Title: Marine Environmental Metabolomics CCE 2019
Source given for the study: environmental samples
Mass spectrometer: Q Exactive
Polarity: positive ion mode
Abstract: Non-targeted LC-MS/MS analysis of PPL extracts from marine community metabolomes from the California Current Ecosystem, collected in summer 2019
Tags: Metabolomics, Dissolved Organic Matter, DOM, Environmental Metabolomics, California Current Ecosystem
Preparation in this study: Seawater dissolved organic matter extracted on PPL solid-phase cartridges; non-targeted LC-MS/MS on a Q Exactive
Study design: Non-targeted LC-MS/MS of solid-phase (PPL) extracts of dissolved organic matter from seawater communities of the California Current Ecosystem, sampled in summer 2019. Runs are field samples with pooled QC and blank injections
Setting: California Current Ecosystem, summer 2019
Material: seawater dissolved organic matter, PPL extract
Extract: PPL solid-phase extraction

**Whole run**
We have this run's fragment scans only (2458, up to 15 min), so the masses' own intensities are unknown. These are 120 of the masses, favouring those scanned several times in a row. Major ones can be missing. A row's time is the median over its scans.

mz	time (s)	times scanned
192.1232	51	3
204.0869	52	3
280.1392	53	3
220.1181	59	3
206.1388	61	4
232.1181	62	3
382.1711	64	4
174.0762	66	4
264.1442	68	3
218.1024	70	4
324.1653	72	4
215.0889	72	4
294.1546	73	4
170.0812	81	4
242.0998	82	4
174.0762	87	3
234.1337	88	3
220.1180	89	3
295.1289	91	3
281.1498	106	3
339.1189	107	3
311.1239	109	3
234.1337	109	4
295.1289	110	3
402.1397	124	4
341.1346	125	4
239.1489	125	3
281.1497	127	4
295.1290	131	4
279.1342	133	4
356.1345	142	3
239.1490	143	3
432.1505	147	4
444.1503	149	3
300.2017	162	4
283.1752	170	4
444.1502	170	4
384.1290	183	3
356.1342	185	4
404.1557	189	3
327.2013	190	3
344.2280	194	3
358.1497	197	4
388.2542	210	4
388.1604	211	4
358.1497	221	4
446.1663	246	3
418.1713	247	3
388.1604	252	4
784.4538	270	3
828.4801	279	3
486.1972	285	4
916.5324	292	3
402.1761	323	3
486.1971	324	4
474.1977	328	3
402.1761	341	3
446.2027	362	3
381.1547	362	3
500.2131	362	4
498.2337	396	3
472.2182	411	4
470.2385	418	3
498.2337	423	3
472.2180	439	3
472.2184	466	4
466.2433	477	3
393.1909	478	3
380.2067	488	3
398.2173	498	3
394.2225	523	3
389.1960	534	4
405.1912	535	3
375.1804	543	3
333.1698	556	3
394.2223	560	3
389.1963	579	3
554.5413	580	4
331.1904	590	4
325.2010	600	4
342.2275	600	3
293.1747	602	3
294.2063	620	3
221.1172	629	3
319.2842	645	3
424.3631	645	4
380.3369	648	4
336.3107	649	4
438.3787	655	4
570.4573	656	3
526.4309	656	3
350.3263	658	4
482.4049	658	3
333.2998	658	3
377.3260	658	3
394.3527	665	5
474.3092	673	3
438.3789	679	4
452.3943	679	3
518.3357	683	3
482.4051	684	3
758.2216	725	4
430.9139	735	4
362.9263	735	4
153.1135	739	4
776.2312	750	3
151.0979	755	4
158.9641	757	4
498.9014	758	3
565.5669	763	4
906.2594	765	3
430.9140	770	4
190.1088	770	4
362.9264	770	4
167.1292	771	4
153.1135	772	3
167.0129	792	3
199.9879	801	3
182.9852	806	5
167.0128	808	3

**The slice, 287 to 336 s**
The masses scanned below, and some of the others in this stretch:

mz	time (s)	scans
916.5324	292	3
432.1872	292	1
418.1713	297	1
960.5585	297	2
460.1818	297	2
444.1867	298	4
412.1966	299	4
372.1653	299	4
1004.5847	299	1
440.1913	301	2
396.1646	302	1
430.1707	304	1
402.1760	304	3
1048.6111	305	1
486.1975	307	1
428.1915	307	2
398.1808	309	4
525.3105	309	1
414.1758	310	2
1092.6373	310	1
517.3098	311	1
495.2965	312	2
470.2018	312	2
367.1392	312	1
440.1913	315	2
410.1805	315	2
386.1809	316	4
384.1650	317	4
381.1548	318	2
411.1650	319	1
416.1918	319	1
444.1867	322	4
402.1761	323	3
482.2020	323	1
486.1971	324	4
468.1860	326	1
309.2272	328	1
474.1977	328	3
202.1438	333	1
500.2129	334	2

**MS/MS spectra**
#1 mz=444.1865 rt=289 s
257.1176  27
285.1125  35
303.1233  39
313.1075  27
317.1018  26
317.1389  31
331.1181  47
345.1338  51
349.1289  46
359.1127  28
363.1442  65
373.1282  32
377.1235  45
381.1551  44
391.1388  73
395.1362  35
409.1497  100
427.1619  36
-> Likely formula C20H26O10 ([M+NH4]+, ion C20H30NO10+). (p = 0.98).
Assigned peaks: 427.1619 = C20H27O10+ loss of NH3 | 409.1497 = C20H25O9+ loss of H2O + NH3 | 395.1362 = C19H23O9+ | 391.1388 = C20H23O8+ loss of 2 H2O + NH3 | 381.1551 = C19H25O8+ loss of CH5NO2 | 377.1235 = C19H21O8+ | 373.1282 = C20H21O7+ | 363.1442 = C19H23O7+ | 359.1127 = C19H19O7+ | 349.1289 = C18H21O7+ | 345.1338 = C19H21O6+ | 331.1181 = C18H19O6+ | 317.1389 = C18H21O5+ | 317.1018 = C17H17O6+ | 313.1075 = C18H17O5+ | 303.1233 = C17H19O5+ | 285.1125 = C17H17O4+

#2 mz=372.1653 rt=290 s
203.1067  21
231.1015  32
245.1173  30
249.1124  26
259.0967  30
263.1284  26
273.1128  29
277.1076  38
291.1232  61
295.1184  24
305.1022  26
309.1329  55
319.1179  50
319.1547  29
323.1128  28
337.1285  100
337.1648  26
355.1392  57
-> Likely formula C17H22O8 ([M+NH4]+, ion C17H26NO8+). (p = 0.98).
Assigned peaks: 355.1392 = C17H23O8+ loss of NH3 | 337.1285 = C17H21O7+ loss of H2O + NH3 | 323.1128 = C16H19O7+ | 319.1179 = C17H19O6+ loss of 2 H2O + NH3 | 305.1022 = C16H17O6+ | 295.1184 = C15H19O6+ loss of C2H7NO2 | 291.1232 = C16H19O5+ | 277.1076 = C15H17O5+ | 273.1128 = C16H17O4+ | 263.1284 = C15H19O4+ loss of C2H7NO4 | 259.0967 = C15H15O4+ | 249.1124 = C14H17O4+ loss of C3H9NO4 | 245.1173 = C15H17O3+ | 231.1015 = C14H15O3+ | 203.1067 = C13H15O2+ loss of C4H11NO6

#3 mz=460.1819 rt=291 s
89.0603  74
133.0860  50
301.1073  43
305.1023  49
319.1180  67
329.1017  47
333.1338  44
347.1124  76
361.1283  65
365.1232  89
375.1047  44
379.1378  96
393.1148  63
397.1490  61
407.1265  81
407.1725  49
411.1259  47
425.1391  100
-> Likely formula C20H26O11 ([M+NH4]+, ion C20H30NO11+). (p = 0.94).
Assigned peaks: 365.1232 = C18H21O8+ | 361.1283 = C19H21O7+ | 347.1124 = C18H19O7+ | 333.1338 = C18H21O6+ | 319.1180 = C17H19O6+ | 301.1073 = C17H17O5+ | 133.0860 = C6H13O3+ | 89.0603 = C4H9O2+

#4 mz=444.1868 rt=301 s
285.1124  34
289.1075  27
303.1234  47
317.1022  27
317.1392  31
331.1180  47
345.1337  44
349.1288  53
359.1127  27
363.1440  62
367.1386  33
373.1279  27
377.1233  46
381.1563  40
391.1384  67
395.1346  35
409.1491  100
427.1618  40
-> Likely formula C20H26O10 ([M+NH4]+, ion C20H30NO10+). (p = 0.99).
Assigned peaks: 427.1618 = C20H27O10+ loss of NH3 | 409.1491 = C20H25O9+ loss of H2O + NH3 | 395.1346 = C19H23O9+ | 381.1563 = C19H25O8+ loss of CH5NO2 | 377.1233 = C19H21O8+ | 367.1386 = C18H23O8+ loss of C2H7NO2 | 363.1440 = C19H23O7+ | 359.1127 = C19H19O7+ | 349.1288 = C18H21O7+ | 345.1337 = C19H21O6+ | 331.1180 = C18H19O6+ | 317.1392 = C18H21O5+ | 317.1022 = C17H17O6+ | 303.1234 = C17H19O5+ | 285.1124 = C17H17O4+

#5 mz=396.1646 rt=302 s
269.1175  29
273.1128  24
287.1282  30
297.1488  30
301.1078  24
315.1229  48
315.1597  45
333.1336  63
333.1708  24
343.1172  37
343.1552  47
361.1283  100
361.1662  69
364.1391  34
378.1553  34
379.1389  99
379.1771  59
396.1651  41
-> The ion is C19H26NO8+. (p = 0.99).
Assigned peaks: 396.1651 = C19H26NO8+ precursor | 379.1389 = C19H23O8+ loss of NH3 | 378.1553 = C19H24NO7+ loss of H2O | 364.1391 = C18H22NO7+ loss of CH4O | 361.1283 = C19H21O7+ loss of H2O + NH3 | 333.1336 = C18H21O6+ loss of CH5NO2 | 315.1229 = C18H19O5+ | 301.1078 = C17H17O5+ | 287.1282 = C17H19O4+ loss of C2H7NO4 | 273.1128 = C16H17O4+ loss of C3H9NO4 | 269.1175 = C17H17O3+

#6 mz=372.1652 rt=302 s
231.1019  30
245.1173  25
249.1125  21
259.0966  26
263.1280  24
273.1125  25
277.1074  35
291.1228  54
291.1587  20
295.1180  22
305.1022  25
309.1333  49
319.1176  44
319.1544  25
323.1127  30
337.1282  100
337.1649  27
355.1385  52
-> Likely formula C17H22O8 ([M+NH4]+, ion C17H26NO8+). (p = 0.99).
Assigned peaks: 355.1385 = C17H23O8+ loss of NH3 | 337.1282 = C17H21O7+ loss of H2O + NH3 | 323.1127 = C16H19O7+ | 319.1176 = C17H19O6+ loss of 2 H2O + NH3 | 309.1333 = C16H21O6+ loss of CH5NO2 | 305.1022 = C16H17O6+ | 295.1180 = C15H19O6+ loss of C2H7NO2 | 291.1228 = C16H19O5+ | 277.1074 = C15H17O5+ | 273.1125 = C16H17O4+ | 263.1280 = C15H19O4+ loss of C2H7NO4 | 259.0966 = C15H15O4+ | 249.1125 = C14H17O4+ loss of C3H9NO4 | 245.1173 = C15H17O3+ | 231.1019 = C14H15O3+

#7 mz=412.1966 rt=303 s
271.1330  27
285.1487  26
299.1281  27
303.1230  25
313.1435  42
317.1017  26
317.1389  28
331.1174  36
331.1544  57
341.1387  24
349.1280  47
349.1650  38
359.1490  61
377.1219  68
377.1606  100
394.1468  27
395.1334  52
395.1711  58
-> Likely formula C20H26O8 ([M+NH4]+, ion C20H30NO8+). (p = 0.98).
Assigned peaks: 395.1711 = C20H27O8+ loss of NH3 | 377.1606 = C20H25O7+ loss of H2O + NH3 | 359.1490 = C20H23O6+ loss of 2 H2O + NH3 | 349.1650 = C19H25O6+ loss of CH5NO2 | 349.1280 = C18H21O7+ | 341.1387 = C20H21O5+ | 331.1544 = C19H23O5+ | 331.1174 = C18H19O6+ | 317.1389 = C18H21O5+ | 317.1017 = C17H17O6+ | 313.1435 = C19H21O4+ | 303.1230 = C17H19O5+ | 299.1281 = C18H19O4+ | 285.1487 = C18H21O3+ | 271.1330 = C17H19O3+

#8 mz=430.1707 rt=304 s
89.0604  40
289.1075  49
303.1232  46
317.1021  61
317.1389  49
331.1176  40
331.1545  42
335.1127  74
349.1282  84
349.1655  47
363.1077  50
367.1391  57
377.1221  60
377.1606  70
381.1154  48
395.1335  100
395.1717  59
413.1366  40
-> Likely formula C19H24O10 ([M+NH4]+, ion C19H28NO10+). (p = 0.97).
Assigned peaks: 395.1335 = C19H23O9+ loss of H2O + NH3 | 367.1391 = C18H23O8+ loss of CH5NO2 | 363.1077 = C18H19O8+ | 349.1282 = C18H21O7+ | 335.1127 = C17H19O7+ | 331.1176 = C18H19O6+ | 317.1389 = C18H21O5+ | 317.1021 = C17H17O6+ | 303.1232 = C17H19O5+ | 289.1075 = C16H17O5+ | 89.0604 = C4H9O2+

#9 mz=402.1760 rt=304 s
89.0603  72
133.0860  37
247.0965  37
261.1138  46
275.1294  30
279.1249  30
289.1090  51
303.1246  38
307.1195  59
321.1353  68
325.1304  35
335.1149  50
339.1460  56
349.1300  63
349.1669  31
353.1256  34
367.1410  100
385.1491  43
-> Likely formula C18H24O9 ([M+NH4]+, ion C18H28NO9+). (p = 0.97).
Assigned peaks: 385.1491 = C18H25O9+ loss of NH3 | 367.1410 = C18H23O8+ loss of H2O + NH3 | 353.1256 = C17H21O8+ | 349.1300 = C18H21O7+ loss of 2 H2O + NH3 | 339.1460 = C17H23O7+ loss of CH5NO2 | 335.1149 = C17H19O7+ | 325.1304 = C16H21O7+ loss of C2H7NO2 | 321.1353 = C17H21O6+ | 307.1195 = C16H19O6+ | 303.1246 = C17H19O5+ | 289.1090 = C16H17O5+ | 275.1294 = C16H19O4+ | 261.1138 = C15H17O4+ | 133.0860 = C6H13O3+ | 89.0603 = C4H9O2+

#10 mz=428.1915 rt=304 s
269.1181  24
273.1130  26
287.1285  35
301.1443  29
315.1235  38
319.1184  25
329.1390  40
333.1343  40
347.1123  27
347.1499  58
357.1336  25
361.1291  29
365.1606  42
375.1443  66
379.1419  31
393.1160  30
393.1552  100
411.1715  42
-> Likely formula C20H26O9 ([M+NH4]+, ion C20H30NO9+). (p = 0.98).
Assigned peaks: 393.1552 = C20H25O8+ loss of H2O + NH3 | 375.1443 = C20H23O7+ loss of 2 H2O + NH3 | 365.1606 = C19H25O7+ loss of CH5NO2 | 361.1291 = C19H21O7+ | 357.1336 = C20H21O6+ | 347.1499 = C19H23O6+ | 347.1123 = C18H19O7+ | 333.1343 = C18H21O6+ | 329.1390 = C19H21O5+ | 319.1184 = C17H19O6+ | 315.1235 = C18H19O5+ | 301.1443 = C18H21O4+ | 287.1285 = C17H19O4+ | 269.1181 = C17H17O3+

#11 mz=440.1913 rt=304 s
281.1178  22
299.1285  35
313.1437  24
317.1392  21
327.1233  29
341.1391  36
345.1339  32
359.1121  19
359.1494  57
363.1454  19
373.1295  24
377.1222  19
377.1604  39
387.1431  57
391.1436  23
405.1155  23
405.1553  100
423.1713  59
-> Likely formula C21H26O9 ([M+NH4]+, ion C21H30NO9+). (p = 0.95).
Assigned peaks: 405.1553 = C21H25O8+ loss of H2O + NH3 | 377.1604 = C20H25O7+ loss of CH5NO2 | 373.1295 = C20H21O7+ | 363.1454 = C19H23O7+ loss of C2H7NO2 | 359.1494 = C20H23O6+ | 345.1339 = C19H21O6+ | 341.1391 = C20H21O5+ | 327.1233 = C19H19O5+ | 317.1392 = C18H21O5+ loss of C3H9NO4 | 313.1437 = C19H21O4+ | 299.1285 = C18H19O4+ | 281.1178 = C18H17O3+

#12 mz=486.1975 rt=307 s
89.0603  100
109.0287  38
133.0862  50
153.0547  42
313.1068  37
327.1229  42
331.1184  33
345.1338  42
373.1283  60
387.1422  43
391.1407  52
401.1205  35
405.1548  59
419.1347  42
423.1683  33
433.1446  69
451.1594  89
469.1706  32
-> The ion is C22H32NO11+. (p = 0.99).
Assigned peaks: 469.1706 = C22H29O11+ loss of NH3 | 419.1347 = C21H23O9+ | 405.1548 = C21H25O8+ | 391.1407 = C20H23O8+ | 373.1283 = C20H21O7+ | 345.1338 = C19H21O6+ | 327.1229 = C19H19O5+ | 153.0547 = C8H9O3+ | 133.0862 = C6H13O3+ | 109.0287 = C6H5O2+ | 89.0603 = C4H9O2+

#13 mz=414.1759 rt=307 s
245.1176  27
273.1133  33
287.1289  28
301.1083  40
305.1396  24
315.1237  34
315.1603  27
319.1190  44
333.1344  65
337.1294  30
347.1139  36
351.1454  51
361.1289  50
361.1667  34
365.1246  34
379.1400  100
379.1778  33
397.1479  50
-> Likely formula C19H24O9 ([M+NH4]+, ion C19H28NO9+). (p = 0.97).
Assigned peaks: 379.1400 = C19H23O8+ loss of H2O + NH3 | 365.1246 = C18H21O8+ | 361.1289 = C19H21O7+ loss of 2 H2O + NH3 | 351.1454 = C18H23O7+ loss of CH5NO2 | 347.1139 = C18H19O7+ | 337.1294 = C17H21O7+ loss of C2H7NO2 | 333.1344 = C18H21O6+ | 319.1190 = C17H19O6+ | 315.1237 = C18H19O5+ | 305.1396 = C17H21O5+ loss of C2H7NO4 | 301.1083 = C17H17O5+ | 287.1289 = C17H19O4+ | 273.1133 = C16H17O4+ | 245.1176 = C15H17O3+ loss of C4H11NO6

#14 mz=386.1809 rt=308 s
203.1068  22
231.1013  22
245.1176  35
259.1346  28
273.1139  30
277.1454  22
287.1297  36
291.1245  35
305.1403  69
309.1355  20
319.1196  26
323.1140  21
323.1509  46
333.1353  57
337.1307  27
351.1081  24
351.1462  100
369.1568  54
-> Likely formula C18H24O8 ([M+NH4]+, ion C18H28NO8+). (p = 0.99).
Assigned peaks: 369.1568 = C18H25O8+ loss of NH3 | 351.1462 = C18H23O7+ loss of H2O + NH3 | 337.1307 = C17H21O7+ | 333.1353 = C18H21O6+ loss of 2 H2O + NH3 | 323.1509 = C17H23O6+ loss of CH5NO2 | 323.1140 = C16H19O7+ | 319.1196 = C17H19O6+ | 309.1355 = C16H21O6+ loss of C2H7NO2 | 305.1403 = C17H21O5+ | 291.1245 = C16H19O5+ | 287.1297 = C17H19O4+ | 277.1454 = C16H21O4+ loss of C2H7NO4 | 273.1139 = C16H17O4+ | 259.1346 = C16H19O3+ | 245.1176 = C15H17O3+ | 203.1068 = C13H15O2+ loss of C5H13NO6

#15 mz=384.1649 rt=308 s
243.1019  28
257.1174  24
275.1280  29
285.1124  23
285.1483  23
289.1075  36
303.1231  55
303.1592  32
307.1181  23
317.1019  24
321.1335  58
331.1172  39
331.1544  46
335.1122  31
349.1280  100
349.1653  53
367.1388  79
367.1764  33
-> Likely formula C18H22O8 ([M+NH4]+, ion C18H26NO8+). (p = 0.99).
Assigned peaks: 367.1388 = C18H23O8+ loss of NH3 | 349.1280 = C18H21O7+ loss of H2O + NH3 | 321.1335 = C17H21O6+ loss of CH5NO2 | 317.1019 = C17H17O6+ | 307.1181 = C16H19O6+ loss of C2H7NO2 | 303.1231 = C17H19O5+ | 289.1075 = C16H17O5+ | 285.1124 = C17H17O4+ | 275.1280 = C16H19O4+ loss of C2H7NO4 | 257.1174 = C16H17O3+ | 243.1019 = C15H15O3+

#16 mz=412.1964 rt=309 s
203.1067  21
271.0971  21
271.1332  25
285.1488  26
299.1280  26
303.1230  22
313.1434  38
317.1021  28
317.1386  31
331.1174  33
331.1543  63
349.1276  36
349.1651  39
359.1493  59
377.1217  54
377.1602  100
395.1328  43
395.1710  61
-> Likely formula C20H26O8 ([M+NH4]+, ion C20H30NO8+). (p = 0.98).
Assigned peaks: 395.1710 = C20H27O8+ loss of NH3 | 377.1602 = C20H25O7+ loss of H2O + NH3 | 359.1493 = C20H23O6+ loss of 2 H2O + NH3 | 349.1651 = C19H25O6+ loss of CH5NO2 | 331.1543 = C19H23O5+ | 331.1174 = C18H19O6+ | 317.1386 = C18H21O5+ | 317.1021 = C17H17O6+ | 313.1434 = C19H21O4+ | 303.1230 = C17H19O5+ | 299.1280 = C18H19O4+ | 285.1488 = C18H21O3+ | 271.1332 = C17H19O3+ | 203.1067 = C13H15O2+

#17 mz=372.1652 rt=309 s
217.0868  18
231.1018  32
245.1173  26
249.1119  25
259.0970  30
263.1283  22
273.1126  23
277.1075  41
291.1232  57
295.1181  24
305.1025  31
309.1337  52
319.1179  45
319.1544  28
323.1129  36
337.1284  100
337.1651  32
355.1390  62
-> Likely formula C17H22O8 ([M+NH4]+, ion C17H26NO8+). (p = 0.98).
Assigned peaks: 355.1390 = C17H23O8+ loss of NH3 | 337.1284 = C17H21O7+ loss of H2O + NH3 | 323.1129 = C16H19O7+ | 319.1179 = C17H19O6+ loss of 2 H2O + NH3 | 309.1337 = C16H21O6+ loss of CH5NO2 | 305.1025 = C16H17O6+ | 295.1181 = C15H19O6+ loss of C2H7NO2 | 291.1232 = C16H19O5+ | 277.1075 = C15H17O5+ | 273.1126 = C16H17O4+ | 263.1283 = C15H19O4+ loss of C2H7NO4 | 259.0970 = C15H15O4+ | 245.1173 = C15H17O3+ | 231.1018 = C14H15O3+

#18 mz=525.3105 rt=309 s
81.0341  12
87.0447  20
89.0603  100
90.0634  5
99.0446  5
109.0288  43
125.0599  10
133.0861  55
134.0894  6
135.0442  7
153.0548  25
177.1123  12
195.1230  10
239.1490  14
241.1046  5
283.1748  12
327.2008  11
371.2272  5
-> By mass alone: 153.0548 C8H9O3+, 133.0861 C6H13O3+, 125.0599 C7H9O2+, 109.0288 C6H5O2+, 89.0603 C4H9O2+, 87.0447 C4H7O2+, 81.0341 C5H5O+. Commonly read as 133.0861 (polyethylene glycol unit), 89.0603 (polyethylene glycol unit), though other structures fit. No confident formula. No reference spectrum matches.

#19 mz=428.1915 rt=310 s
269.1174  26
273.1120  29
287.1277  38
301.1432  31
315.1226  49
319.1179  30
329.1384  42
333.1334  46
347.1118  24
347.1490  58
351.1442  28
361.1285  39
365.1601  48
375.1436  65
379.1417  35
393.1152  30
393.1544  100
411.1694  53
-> Likely formula C20H26O9 ([M+NH4]+, ion C20H30NO9+). (p = 0.98).
Assigned peaks: 393.1544 = C20H25O8+ loss of H2O + NH3 | 375.1436 = C20H23O7+ loss of 2 H2O + NH3 | 365.1601 = C19H25O7+ loss of CH5NO2 | 361.1285 = C19H21O7+ | 351.1442 = C18H23O7+ loss of C2H7NO2 | 347.1490 = C19H23O6+ | 333.1334 = C18H21O6+ | 329.1384 = C19H21O5+ | 319.1179 = C17H19O6+ | 315.1226 = C18H19O5+ | 301.1432 = C18H21O4+ | 287.1277 = C17H19O4+ | 269.1174 = C17H17O3+

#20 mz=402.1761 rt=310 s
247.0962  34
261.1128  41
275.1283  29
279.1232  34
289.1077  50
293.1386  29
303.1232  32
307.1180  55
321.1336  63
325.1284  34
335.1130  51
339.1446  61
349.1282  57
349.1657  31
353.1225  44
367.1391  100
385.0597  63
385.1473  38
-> Likely formula C18H24O9 ([M+NH4]+, ion C18H28NO9+). (p = 0.98).
Assigned peaks: 367.1391 = C18H23O8+ loss of H2O + NH3 | 349.1282 = C18H21O7+ loss of 2 H2O + NH3 | 339.1446 = C17H23O7+ loss of CH5NO2 | 335.1130 = C17H19O7+ | 325.1284 = C16H21O7+ loss of C2H7NO2 | 321.1336 = C17H21O6+ | 307.1180 = C16H19O6+ | 303.1232 = C17H19O5+ | 293.1386 = C16H21O5+ loss of C2H7NO4 | 289.1077 = C16H17O5+ | 279.1232 = C15H19O5+ loss of C3H9NO4 | 275.1283 = C16H19O4+ | 261.1128 = C15H17O4+

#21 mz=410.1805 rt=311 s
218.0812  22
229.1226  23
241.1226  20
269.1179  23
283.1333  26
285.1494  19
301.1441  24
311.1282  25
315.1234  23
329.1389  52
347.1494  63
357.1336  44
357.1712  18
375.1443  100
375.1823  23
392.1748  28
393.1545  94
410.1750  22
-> The ion is C20H28NO8+. (p = 1.00).
Assigned peaks: 393.1545 = C20H25O8+ loss of NH3 | 375.1443 = C20H23O7+ loss of H2O + NH3 | 357.1336 = C20H21O6+ loss of 2 H2O + NH3 | 347.1494 = C19H23O6+ loss of CH5NO2 | 329.1389 = C19H21O5+ | 315.1234 = C18H19O5+ | 311.1282 = C19H19O4+ | 301.1441 = C18H21O4+ loss of C2H7NO4 | 285.1494 = C18H21O3+ loss of C2H7NO5 | 283.1333 = C18H19O3+ | 269.1179 = C17H17O3+ | 241.1226 = C16H17O2+ loss of C4H11NO6 | 229.1226 = C15H17O2+ loss of C5H11NO6 | 218.0812 = C12H12NO3+ loss of C8H16O5

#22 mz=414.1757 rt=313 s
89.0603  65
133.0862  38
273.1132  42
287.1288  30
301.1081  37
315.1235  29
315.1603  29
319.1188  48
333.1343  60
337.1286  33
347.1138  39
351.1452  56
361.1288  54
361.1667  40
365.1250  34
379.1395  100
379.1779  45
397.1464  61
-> Likely formula C19H24O9 ([M+NH4]+, ion C19H28NO9+). (p = 0.98).
Assigned peaks: 379.1395 = C19H23O8+ loss of H2O + NH3 | 365.1250 = C18H21O8+ | 361.1288 = C19H21O7+ loss of 2 H2O + NH3 | 351.1452 = C18H23O7+ loss of CH5NO2 | 347.1138 = C18H19O7+ | 337.1286 = C17H21O7+ loss of C2H7NO2 | 333.1343 = C18H21O6+ | 319.1188 = C17H19O6+ | 315.1235 = C18H19O5+ | 301.1081 = C17H17O5+ | 287.1288 = C17H19O4+ | 273.1132 = C16H17O4+ | 133.0862 = C6H13O3+ | 89.0603 = C4H9O2+

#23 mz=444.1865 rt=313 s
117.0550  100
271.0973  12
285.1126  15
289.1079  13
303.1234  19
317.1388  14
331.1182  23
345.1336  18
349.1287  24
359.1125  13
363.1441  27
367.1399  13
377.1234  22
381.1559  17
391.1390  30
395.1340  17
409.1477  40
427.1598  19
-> Likely formula C20H26O10 ([M+NH4]+, ion C20H30NO10+). (p = 0.99).
Assigned peaks: 427.1598 = C20H27O10+ loss of NH3 | 395.1340 = C19H23O9+ | 391.1390 = C20H23O8+ loss of 2 H2O + NH3 | 381.1559 = C19H25O8+ loss of CH5NO2 | 377.1234 = C19H21O8+ | 367.1399 = C18H23O8+ loss of C2H7NO2 | 363.1441 = C19H23O7+ | 359.1125 = C19H19O7+ | 349.1287 = C18H21O7+ | 345.1336 = C19H21O6+ | 331.1182 = C18H19O6+ | 317.1388 = C18H21O5+ | 303.1234 = C17H19O5+ | 285.1126 = C17H17O4+ | 117.0550 = C5H9O3+

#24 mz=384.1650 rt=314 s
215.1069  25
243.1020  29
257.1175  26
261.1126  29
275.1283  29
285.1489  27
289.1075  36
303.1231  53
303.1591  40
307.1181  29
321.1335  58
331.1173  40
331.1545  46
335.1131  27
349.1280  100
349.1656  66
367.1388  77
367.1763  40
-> Likely formula C18H22O8 ([M+NH4]+, ion C18H26NO8+). (p = 0.99).
Assigned peaks: 367.1388 = C18H23O8+ loss of NH3 | 349.1280 = C18H21O7+ loss of H2O + NH3 | 335.1131 = C17H19O7+ | 321.1335 = C17H21O6+ loss of CH5NO2 | 307.1181 = C16H19O6+ loss of C2H7NO2 | 303.1231 = C17H19O5+ | 289.1075 = C16H17O5+ | 275.1283 = C16H19O4+ loss of C2H7NO4 | 261.1126 = C15H17O4+ loss of C3H9NO4 | 257.1175 = C16H17O3+ | 243.1020 = C15H15O3+ | 215.1069 = C14H15O2+ loss of C4H11NO6

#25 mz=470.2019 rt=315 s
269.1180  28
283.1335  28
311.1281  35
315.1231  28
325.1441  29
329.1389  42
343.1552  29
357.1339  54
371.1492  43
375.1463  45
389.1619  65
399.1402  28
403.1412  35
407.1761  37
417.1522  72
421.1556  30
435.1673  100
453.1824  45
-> Likely formula C22H28O10 ([M+NH4]+, ion C22H32NO10+). (p = 0.96).
Assigned peaks: 435.1673 = C22H27O9+ loss of H2O + NH3 | 403.1412 = C21H23O8+ | 389.1619 = C21H25O7+ | 375.1463 = C20H23O7+ | 371.1492 = C21H23O6+ | 357.1339 = C20H21O6+ | 343.1552 = C20H23O5+ | 329.1389 = C19H21O5+ | 325.1441 = C20H21O4+ | 311.1281 = C19H19O4+

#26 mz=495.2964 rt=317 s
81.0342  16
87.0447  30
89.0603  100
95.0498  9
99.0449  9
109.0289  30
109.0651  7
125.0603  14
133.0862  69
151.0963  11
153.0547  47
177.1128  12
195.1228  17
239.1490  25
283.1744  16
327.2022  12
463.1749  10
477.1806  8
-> Tentative composition C28H39N4O4+. The call may need more than this one scan. (p = 0.55).
Assigned peaks: 153.0547 = C8H9O3+ | 151.0963 = C6H15O4+ | 125.0603 = C7H9O2+ | 109.0651 = C7H9O+ | 109.0289 = C6H5O2+ | 99.0449 = C5H7O2+ | 95.0498 = C6H7O+ | 87.0447 = C4H7O2+ | 81.0342 = C5H5O+

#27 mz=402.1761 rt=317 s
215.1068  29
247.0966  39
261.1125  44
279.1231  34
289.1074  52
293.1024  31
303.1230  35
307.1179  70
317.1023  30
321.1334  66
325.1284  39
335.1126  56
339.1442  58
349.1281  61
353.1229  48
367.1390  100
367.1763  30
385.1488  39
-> Likely formula C18H24O9 ([M+NH4]+, ion C18H28NO9+). (p = 0.98).
Assigned peaks: 367.1390 = C18H23O8+ loss of H2O + NH3 | 353.1229 = C17H21O8+ | 349.1281 = C18H21O7+ loss of 2 H2O + NH3 | 339.1442 = C17H23O7+ loss of CH5NO2 | 335.1126 = C17H19O7+ | 325.1284 = C16H21O7+ loss of C2H7NO2 | 321.1334 = C17H21O6+ | 317.1023 = C17H17O6+ | 307.1179 = C16H19O6+ | 303.1230 = C17H19O5+ | 293.1024 = C15H17O6+ | 289.1074 = C16H17O5+ | 279.1231 = C15H19O5+ loss of C3H9NO4 | 261.1125 = C15H17O4+ | 215.1068 = C14H15O2+

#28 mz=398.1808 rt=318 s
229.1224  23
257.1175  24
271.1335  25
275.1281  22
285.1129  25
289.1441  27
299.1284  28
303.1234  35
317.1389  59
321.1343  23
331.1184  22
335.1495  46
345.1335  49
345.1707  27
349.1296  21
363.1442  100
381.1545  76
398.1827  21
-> The ion is C19H28NO8+. (p = 1.00).
Assigned peaks: 398.1827 = C19H28NO8+ precursor | 381.1545 = C19H25O8+ loss of NH3 | 363.1442 = C19H23O7+ loss of H2O + NH3 | 349.1296 = C18H21O7+ | 345.1335 = C19H21O6+ loss of 2 H2O + NH3 | 335.1495 = C18H23O6+ loss of CH5NO2 | 331.1184 = C18H19O6+ | 321.1343 = C17H21O6+ loss of C2H7NO2 | 317.1389 = C18H21O5+ | 303.1234 = C17H19O5+ | 299.1284 = C18H19O4+ | 289.1441 = C17H21O4+ loss of C2H7NO4 | 285.1129 = C17H17O4+ | 275.1281 = C16H19O4+ loss of C3H9NO4 | 271.1335 = C17H19O3+ | 257.1175 = C16H17O3+ | 229.1224 = C15H17O2+ loss of C4H11NO6

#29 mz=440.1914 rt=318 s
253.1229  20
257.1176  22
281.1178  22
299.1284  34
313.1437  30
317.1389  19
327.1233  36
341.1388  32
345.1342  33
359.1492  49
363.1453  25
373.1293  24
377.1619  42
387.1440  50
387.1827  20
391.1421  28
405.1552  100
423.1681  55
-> Likely formula C21H26O9 ([M+NH4]+, ion C21H30NO9+). (p = 0.95).
Assigned peaks: 423.1681 = C21H27O9+ loss of NH3 | 405.1552 = C21H25O8+ loss of H2O + NH3 | 387.1440 = C21H23O7+ loss of 2 H2O + NH3 | 377.1619 = C20H25O7+ loss of CH5NO2 | 373.1293 = C20H21O7+ | 363.1453 = C19H23O7+ loss of C2H7NO2 | 359.1492 = C20H23O6+ | 345.1342 = C19H21O6+ | 341.1388 = C20H21O5+ | 327.1233 = C19H19O5+ | 317.1389 = C18H21O5+ loss of C3H9NO4 | 313.1437 = C19H21O4+ | 299.1284 = C18H19O4+ | 281.1178 = C18H17O3+ | 257.1176 = C16H17O3+ loss of C5H13NO6

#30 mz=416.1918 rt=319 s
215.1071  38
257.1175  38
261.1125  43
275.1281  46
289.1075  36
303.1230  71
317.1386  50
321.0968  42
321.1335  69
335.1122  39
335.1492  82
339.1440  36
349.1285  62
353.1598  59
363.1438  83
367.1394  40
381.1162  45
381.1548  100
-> Likely formula C19H26O9 ([M+NH4]+, ion C19H30NO9+). (p = 0.98).
Assigned peaks: 381.1548 = C19H25O8+ loss of H2O + NH3 | 367.1394 = C18H23O8+ | 363.1438 = C19H23O7+ loss of 2 H2O + NH3 | 353.1598 = C18H25O7+ loss of CH5NO2 | 349.1285 = C18H21O7+ | 339.1440 = C17H23O7+ loss of C2H7NO2 | 335.1492 = C18H23O6+ | 321.1335 = C17H21O6+ | 321.0968 = C16H17O7+ | 317.1386 = C18H21O5+ | 303.1230 = C17H19O5+ | 289.1075 = C16H17O5+ | 275.1281 = C16H19O4+ | 257.1175 = C16H17O3+ | 215.1071 = C14H15O2+

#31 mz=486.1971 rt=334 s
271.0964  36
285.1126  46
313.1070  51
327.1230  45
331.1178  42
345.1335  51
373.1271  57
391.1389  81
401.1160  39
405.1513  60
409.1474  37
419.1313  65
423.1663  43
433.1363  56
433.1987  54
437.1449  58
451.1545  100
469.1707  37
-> The ion is C22H32NO11+.

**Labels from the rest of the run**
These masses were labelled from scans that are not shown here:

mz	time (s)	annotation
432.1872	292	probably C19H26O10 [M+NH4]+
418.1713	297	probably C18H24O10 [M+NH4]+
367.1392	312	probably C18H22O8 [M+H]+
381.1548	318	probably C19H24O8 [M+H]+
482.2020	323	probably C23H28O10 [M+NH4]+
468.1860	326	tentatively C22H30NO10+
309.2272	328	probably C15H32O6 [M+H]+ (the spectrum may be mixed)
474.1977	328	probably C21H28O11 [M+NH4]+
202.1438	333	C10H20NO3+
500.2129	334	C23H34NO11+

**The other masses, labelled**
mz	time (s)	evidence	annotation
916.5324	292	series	likely a PEG-type polymer or detergent, one of a series with steps of C2H4O
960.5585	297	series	likely a PEG-type polymer or detergent, one of a series with steps of C2H4O
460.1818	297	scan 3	probably C20H26O11 [M+NH4]+
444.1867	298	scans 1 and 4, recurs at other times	probably C20H26O10 [M+NH4]+ (perhaps background, or a peak's tail)
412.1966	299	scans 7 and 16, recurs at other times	probably C20H26O8 [M+NH4]+ (perhaps background, or a peak's tail)
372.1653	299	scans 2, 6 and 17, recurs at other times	probably C17H22O8 [M+NH4]+ (perhaps background, or a peak's tail)
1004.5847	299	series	likely a PEG-type polymer or detergent, one of a series with steps of C2H4O
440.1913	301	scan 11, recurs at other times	probably C21H26O9 [M+NH4]+ (perhaps background, or a peak's tail)
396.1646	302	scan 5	C19H26NO8+
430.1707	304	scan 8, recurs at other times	probably C19H24O10 [M+NH4]+ (perhaps background, or a peak's tail)
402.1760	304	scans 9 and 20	probably C18H24O9 [M+NH4]+
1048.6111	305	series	likely a PEG-type polymer or detergent, one of a series with steps of C2H4O
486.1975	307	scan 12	C22H32NO11+
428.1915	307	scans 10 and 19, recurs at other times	probably C20H26O9 [M+NH4]+ (perhaps background, or a peak's tail)
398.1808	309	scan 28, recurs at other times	C19H28NO8+ (perhaps background, or a peak's tail)
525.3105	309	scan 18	unassigned
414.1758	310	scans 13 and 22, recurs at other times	probably C19H24O9 [M+NH4]+ (perhaps background, or a peak's tail)
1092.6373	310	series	likely a PEG-type polymer or detergent, one of a series with steps of C2H4O
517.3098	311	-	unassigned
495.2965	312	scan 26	tentatively C28H39N4O4+
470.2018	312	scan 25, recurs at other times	probably C22H28O10 [M+NH4]+ (perhaps background, or a peak's tail)
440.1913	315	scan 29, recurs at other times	probably C21H26O9 [M+NH4]+ (perhaps background, or a peak's tail)
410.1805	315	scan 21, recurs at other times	C20H28NO8+ (perhaps background, or a peak's tail)
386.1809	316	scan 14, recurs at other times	probably C18H24O8 [M+NH4]+ (perhaps background, or a peak's tail)
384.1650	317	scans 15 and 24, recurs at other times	probably C18H22O8 [M+NH4]+ (perhaps background, or a peak's tail)
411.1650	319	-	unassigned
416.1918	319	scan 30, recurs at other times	probably C19H26O9 [M+NH4]+ (perhaps background, or a peak's tail)
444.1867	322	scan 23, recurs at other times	probably C20H26O10 [M+NH4]+ (perhaps background, or a peak's tail)
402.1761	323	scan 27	probably C18H24O9 [M+NH4]+
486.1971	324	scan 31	probably C22H32NO11+